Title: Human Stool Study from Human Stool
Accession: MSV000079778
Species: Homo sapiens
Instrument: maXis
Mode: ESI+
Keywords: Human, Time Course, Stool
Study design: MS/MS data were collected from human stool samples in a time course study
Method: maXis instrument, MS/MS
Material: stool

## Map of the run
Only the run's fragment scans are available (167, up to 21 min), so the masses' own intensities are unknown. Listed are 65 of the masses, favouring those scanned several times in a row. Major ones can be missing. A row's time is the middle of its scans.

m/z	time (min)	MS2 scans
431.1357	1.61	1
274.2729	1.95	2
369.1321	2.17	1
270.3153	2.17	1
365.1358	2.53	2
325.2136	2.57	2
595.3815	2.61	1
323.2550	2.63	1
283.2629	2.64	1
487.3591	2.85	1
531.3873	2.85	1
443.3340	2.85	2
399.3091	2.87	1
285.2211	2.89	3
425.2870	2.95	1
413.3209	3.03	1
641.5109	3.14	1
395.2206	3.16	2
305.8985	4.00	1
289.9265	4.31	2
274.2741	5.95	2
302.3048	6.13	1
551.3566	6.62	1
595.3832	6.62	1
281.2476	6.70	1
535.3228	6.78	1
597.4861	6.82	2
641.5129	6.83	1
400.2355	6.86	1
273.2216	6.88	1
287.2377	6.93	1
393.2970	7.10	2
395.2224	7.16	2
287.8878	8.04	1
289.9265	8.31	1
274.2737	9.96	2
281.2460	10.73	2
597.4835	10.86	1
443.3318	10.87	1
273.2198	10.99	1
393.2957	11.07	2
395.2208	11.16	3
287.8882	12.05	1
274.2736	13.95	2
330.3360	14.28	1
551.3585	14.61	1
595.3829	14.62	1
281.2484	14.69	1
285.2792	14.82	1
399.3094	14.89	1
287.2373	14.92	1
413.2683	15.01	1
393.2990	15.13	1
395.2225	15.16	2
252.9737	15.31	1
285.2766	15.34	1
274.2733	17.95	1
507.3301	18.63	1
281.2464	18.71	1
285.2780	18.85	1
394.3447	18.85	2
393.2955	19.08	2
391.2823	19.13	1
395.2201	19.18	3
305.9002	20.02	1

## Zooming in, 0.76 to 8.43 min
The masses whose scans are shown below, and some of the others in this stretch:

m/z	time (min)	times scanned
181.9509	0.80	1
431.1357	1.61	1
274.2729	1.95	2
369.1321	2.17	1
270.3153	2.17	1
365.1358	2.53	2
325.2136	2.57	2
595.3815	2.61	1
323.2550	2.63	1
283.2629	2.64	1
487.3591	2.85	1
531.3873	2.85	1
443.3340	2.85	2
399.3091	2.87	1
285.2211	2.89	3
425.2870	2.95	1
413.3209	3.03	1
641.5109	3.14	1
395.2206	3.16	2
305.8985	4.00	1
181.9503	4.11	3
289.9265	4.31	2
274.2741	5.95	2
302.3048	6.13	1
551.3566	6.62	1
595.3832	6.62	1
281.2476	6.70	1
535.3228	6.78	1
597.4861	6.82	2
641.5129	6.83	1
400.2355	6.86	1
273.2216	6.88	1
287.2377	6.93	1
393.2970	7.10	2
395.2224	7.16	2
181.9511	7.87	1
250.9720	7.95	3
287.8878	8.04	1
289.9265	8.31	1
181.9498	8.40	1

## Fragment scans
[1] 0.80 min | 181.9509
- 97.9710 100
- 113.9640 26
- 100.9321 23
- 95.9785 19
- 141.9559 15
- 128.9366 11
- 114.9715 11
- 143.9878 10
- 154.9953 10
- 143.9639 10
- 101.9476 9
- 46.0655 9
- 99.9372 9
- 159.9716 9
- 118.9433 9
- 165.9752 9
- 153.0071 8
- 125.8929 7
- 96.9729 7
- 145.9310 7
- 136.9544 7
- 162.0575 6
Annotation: Likely inorganic or metal-containing ion.

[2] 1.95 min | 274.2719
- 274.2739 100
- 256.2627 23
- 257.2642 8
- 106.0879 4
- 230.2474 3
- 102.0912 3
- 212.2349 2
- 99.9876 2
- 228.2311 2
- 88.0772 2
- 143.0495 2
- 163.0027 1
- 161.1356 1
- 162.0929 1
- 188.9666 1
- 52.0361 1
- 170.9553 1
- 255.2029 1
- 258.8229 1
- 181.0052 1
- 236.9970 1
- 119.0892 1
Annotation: Ion formula probably C16H36NO2+.
Peaks:
88.0772 C4H10NO+
102.0912 C5H12NO+
106.0879 C4H12NO2+
212.2349 C14H30N+
228.2311 C14H30NO+
230.2474 C14H32NO+
256.2627 C16H34NO+
274.2739 precursor
Structure candidates, most likely first:
Lauryldiethanolamine, CCCCCCCCCCCCN(CCO)CCO as [M+H]+ 0.09
Palmitic acid, CCCCCCCCCCCCCCCC(=O)O as [M+NH4]+ 0.06
other 0.85

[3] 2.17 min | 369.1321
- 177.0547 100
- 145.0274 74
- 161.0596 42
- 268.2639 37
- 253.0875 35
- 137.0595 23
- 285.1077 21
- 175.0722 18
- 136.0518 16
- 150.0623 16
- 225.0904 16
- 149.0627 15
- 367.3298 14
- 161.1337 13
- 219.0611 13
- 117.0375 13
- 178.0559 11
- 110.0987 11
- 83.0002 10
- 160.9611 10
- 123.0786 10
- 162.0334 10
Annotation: Likely formula C21H20O6 ([M+H]+, ion C21H21O6+).
Peaks:
123.0786 C8H11O+
137.0595 C8H9O2+
145.0274 C9H5O2+
161.0596 C10H9O2+
177.0547 C10H9O3+
225.0904 C15H13O2+
253.0875 C16H13O3+
Structure candidates for C21H20O6 [M+H]+, most likely first:
COc1cc(C=CC(=O)CC(=O)C=Cc2cccc(O)c2OC)ccc1O 0.09
COc1ccc(C=CC(=O)CC(=O)C=Cc2cccc(O)c2OC)cc1O 0.05
COc1cc(C=CC(=O)CC(=O)C=Cc2ccc(O)c(CO)c2)ccc1O 0.04
COc1ccc(C=CC(=O)CC(=O)C=Cc2ccc(O)c(OC)c2)cc1O 0.04
other 0.78

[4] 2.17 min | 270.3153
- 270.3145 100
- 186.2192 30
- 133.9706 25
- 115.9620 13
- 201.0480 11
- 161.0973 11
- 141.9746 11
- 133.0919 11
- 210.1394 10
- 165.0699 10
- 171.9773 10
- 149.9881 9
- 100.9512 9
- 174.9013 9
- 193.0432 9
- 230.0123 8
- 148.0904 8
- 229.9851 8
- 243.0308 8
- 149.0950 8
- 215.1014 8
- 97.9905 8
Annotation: Ion formula probably C18H40N+. Much of the strong signal is not assigned to this ion.

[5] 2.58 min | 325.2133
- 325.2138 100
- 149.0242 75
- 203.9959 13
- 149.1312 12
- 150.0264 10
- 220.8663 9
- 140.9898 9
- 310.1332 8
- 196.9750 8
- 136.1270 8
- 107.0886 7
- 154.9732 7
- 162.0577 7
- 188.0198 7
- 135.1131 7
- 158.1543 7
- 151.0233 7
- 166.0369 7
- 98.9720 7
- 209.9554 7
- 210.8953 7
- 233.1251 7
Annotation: Composition C20H30NaO2+; not identified further. Another ion of the same compound would help confirm this.

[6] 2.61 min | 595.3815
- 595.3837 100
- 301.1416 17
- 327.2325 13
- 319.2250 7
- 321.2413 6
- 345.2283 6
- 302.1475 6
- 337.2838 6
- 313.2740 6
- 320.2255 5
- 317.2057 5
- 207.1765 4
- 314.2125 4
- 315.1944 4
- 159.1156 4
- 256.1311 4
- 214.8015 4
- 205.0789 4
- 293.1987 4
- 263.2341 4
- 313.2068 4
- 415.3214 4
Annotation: Ion formula probably C31H56NaO9+. Another ion of the same compound would help confirm this.
Peaks:
207.1765 C14H23O+
293.1987 C14H29O6+
313.2740 C19H37O3+
317.2057 C18H30NaO3+
415.3214 C25H44NaO3+
595.3837 precursor

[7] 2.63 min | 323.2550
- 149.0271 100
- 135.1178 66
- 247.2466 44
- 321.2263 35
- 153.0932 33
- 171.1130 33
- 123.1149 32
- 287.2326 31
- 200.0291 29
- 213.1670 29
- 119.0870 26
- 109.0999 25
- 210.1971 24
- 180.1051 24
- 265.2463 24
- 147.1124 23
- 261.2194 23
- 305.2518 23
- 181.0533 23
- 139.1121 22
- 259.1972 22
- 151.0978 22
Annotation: Ion formula probably C20H35O3+. This scan alone may not settle the call. Much of the strong signal is not assigned to this ion.

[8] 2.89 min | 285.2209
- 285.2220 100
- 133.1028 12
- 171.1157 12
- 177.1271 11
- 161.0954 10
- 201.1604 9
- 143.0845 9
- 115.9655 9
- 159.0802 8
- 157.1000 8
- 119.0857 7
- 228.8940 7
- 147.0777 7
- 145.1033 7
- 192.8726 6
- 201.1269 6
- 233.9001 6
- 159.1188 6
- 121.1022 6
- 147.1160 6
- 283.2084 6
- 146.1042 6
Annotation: Ion formula probably C20H29O+.

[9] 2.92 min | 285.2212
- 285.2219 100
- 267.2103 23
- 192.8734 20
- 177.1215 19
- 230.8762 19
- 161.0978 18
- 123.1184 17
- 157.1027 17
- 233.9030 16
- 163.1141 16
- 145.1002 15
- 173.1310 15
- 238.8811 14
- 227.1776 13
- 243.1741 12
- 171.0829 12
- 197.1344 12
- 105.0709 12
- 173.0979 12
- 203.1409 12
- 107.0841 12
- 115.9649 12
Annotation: Ion formula probably C20H29O+.
Peaks:
105.0709 C8H9+
107.0841 C8H11+
123.1184 C9H15+
145.1002 C11H13+
157.1027 C12H13+
161.0978 C11H13O+
173.0979 C12H13O+
173.1310 C13H17+
197.1344 C15H17+
203.1409 C14H19O+
227.1776 C17H23+
243.1741 C17H23O+
267.2103 C20H27+
285.2219 precursor
Structure candidates for C20H28O [M+H]+, most likely first:
3,4-didehydro retinol, CC(C=CC1=C(C)C=CCC1(C)C)=CC=CC(C)=CCO 0.23
C=C1CC2(CC)C(=O)CCC2C2CCC3=CCCCC3C12 0.09
other 0.68

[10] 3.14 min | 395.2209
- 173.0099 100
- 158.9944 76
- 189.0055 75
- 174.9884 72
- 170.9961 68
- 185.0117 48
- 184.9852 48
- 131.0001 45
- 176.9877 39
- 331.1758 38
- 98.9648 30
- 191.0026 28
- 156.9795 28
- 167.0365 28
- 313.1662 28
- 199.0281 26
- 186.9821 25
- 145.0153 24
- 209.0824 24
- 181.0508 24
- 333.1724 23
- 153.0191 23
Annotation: Likely metal adduct ion. This scan alone may not settle the call.

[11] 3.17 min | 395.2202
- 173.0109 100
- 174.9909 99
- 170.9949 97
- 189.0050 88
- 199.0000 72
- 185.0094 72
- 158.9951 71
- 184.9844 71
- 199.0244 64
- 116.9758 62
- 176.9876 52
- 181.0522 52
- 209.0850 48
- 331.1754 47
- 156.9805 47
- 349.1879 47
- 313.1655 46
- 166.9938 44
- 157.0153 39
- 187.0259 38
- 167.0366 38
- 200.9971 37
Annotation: Likely metal adduct ion. This scan alone may not settle the call.

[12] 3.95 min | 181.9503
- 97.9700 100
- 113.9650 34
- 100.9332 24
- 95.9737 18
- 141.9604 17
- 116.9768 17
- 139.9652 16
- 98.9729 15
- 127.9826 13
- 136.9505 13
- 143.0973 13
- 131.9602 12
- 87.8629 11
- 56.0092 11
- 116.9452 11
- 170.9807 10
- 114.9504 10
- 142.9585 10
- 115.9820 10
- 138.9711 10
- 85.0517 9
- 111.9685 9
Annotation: Likely inorganic or metal-containing ion. This scan alone may not settle the call.

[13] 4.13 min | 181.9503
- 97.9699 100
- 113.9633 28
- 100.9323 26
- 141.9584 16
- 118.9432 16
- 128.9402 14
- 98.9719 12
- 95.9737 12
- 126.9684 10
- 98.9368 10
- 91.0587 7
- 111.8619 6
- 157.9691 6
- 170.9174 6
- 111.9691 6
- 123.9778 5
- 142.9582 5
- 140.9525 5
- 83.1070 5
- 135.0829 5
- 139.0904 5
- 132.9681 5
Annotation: Likely inorganic or metal-containing ion.

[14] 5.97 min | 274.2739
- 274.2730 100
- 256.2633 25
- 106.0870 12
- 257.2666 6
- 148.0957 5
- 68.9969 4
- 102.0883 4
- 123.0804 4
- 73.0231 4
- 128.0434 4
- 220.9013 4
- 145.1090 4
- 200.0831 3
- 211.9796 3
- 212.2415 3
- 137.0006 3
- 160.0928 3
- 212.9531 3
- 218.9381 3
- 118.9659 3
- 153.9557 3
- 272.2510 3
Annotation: Ion formula probably C16H36NO2+.

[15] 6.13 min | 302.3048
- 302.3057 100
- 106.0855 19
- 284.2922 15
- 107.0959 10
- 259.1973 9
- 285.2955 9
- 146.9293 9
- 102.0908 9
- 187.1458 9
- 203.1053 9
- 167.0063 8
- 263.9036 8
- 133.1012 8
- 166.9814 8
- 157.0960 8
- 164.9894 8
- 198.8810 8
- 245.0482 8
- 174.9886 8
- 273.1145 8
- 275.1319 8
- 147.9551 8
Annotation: Ion formula probably C18H40NO2+.

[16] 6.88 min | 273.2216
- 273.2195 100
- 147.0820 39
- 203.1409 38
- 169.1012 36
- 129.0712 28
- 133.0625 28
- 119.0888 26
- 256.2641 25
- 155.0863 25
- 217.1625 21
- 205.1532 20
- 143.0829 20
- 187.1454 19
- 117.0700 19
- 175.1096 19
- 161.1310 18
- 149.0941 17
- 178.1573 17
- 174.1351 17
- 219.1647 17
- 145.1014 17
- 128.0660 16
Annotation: Ion formula probably C19H29O+. Much of the strong signal is not assigned to this ion.

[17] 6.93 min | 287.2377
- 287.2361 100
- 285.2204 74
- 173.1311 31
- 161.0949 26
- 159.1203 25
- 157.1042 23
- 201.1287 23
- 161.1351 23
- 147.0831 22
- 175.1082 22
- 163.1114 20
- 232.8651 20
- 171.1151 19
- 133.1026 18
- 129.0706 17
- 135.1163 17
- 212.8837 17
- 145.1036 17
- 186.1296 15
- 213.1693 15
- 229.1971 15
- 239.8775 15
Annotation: Ion formula probably C20H31O+.

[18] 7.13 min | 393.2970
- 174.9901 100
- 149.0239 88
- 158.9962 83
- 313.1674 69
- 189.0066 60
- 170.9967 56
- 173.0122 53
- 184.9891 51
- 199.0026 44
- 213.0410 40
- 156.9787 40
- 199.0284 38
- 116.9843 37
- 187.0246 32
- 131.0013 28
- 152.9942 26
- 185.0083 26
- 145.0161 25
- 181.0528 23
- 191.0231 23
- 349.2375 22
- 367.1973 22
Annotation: Ion formula probably C22H42NaO4+. This scan alone may not settle the call. Much of the strong signal is not assigned to this ion.

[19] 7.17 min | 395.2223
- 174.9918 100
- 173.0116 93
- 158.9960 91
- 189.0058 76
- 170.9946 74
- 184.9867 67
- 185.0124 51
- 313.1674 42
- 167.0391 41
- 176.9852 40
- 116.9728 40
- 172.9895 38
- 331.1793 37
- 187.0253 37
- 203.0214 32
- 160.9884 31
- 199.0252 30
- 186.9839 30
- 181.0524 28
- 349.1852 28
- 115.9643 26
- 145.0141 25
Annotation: Likely metal adduct ion. This scan alone may not settle the call.

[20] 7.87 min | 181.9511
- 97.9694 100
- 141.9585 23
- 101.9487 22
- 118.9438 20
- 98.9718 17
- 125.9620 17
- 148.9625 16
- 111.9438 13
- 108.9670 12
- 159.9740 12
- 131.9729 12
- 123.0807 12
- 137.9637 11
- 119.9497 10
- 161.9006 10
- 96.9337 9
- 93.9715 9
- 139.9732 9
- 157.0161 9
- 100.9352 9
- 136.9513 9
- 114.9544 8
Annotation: Likely inorganic or metal-containing ion. This scan alone may not settle the call.

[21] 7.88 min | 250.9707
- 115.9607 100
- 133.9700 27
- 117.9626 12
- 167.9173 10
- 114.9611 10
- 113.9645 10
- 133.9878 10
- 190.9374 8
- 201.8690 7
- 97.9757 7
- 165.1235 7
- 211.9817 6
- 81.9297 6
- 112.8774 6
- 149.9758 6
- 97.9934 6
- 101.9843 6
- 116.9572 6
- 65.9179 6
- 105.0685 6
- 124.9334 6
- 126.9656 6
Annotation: Tentative formulas, best first: C7H8ClN2O2S2+ 0.25.

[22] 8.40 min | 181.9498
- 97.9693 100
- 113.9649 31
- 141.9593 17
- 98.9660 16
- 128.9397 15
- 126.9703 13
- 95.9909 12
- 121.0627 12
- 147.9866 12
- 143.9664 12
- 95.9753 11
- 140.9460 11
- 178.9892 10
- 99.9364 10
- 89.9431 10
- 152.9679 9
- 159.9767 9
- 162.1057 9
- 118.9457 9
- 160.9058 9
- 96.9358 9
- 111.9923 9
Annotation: Likely inorganic or metal-containing ion. This scan alone may not settle the call.

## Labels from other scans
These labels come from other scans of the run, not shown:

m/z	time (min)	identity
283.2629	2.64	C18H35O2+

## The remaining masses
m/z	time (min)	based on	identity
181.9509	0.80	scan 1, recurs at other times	probably an inorganic or metal-containing ion (perhaps background, or a peak's tail)
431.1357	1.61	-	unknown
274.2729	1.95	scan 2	tentatively C16H36NO2+
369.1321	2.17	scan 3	probably C21H20O6 [M+H]+
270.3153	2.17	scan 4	tentatively C18H40N+ (the spectrum may be mixed)
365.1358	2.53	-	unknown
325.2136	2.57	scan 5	probably C20H30NaO2+
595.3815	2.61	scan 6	tentatively C31H56NaO9+
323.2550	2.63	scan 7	tentatively C20H35O3+ (the spectrum may be mixed)
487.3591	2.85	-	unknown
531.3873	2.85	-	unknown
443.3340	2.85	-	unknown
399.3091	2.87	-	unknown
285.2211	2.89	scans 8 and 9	tentatively C20H29O+
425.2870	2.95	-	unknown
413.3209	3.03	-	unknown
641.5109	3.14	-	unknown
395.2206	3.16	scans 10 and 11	probably a metal adduct ion
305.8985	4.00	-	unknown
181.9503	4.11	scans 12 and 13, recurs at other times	probably an inorganic or metal-containing ion (perhaps background, or a peak's tail)
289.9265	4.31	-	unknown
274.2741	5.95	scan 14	tentatively C16H36NO2+
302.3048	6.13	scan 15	tentatively C18H40NO2+
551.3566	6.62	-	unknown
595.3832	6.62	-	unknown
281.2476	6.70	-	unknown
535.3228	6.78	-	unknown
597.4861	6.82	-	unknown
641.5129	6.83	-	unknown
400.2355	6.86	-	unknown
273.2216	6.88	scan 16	tentatively C19H29O+ (the spectrum may be mixed)
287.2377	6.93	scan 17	tentatively C20H31O+
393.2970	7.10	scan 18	tentatively C22H42NaO4+ (the spectrum may be mixed)
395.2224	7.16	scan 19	probably a metal adduct ion
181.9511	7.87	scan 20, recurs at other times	probably an inorganic or metal-containing ion (perhaps background, or a peak's tail)
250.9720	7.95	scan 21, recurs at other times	unknown (perhaps background, or a peak's tail)
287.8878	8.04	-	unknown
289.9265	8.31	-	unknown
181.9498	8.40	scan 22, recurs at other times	probably an inorganic or metal-containing ion (perhaps background, or a peak's tail)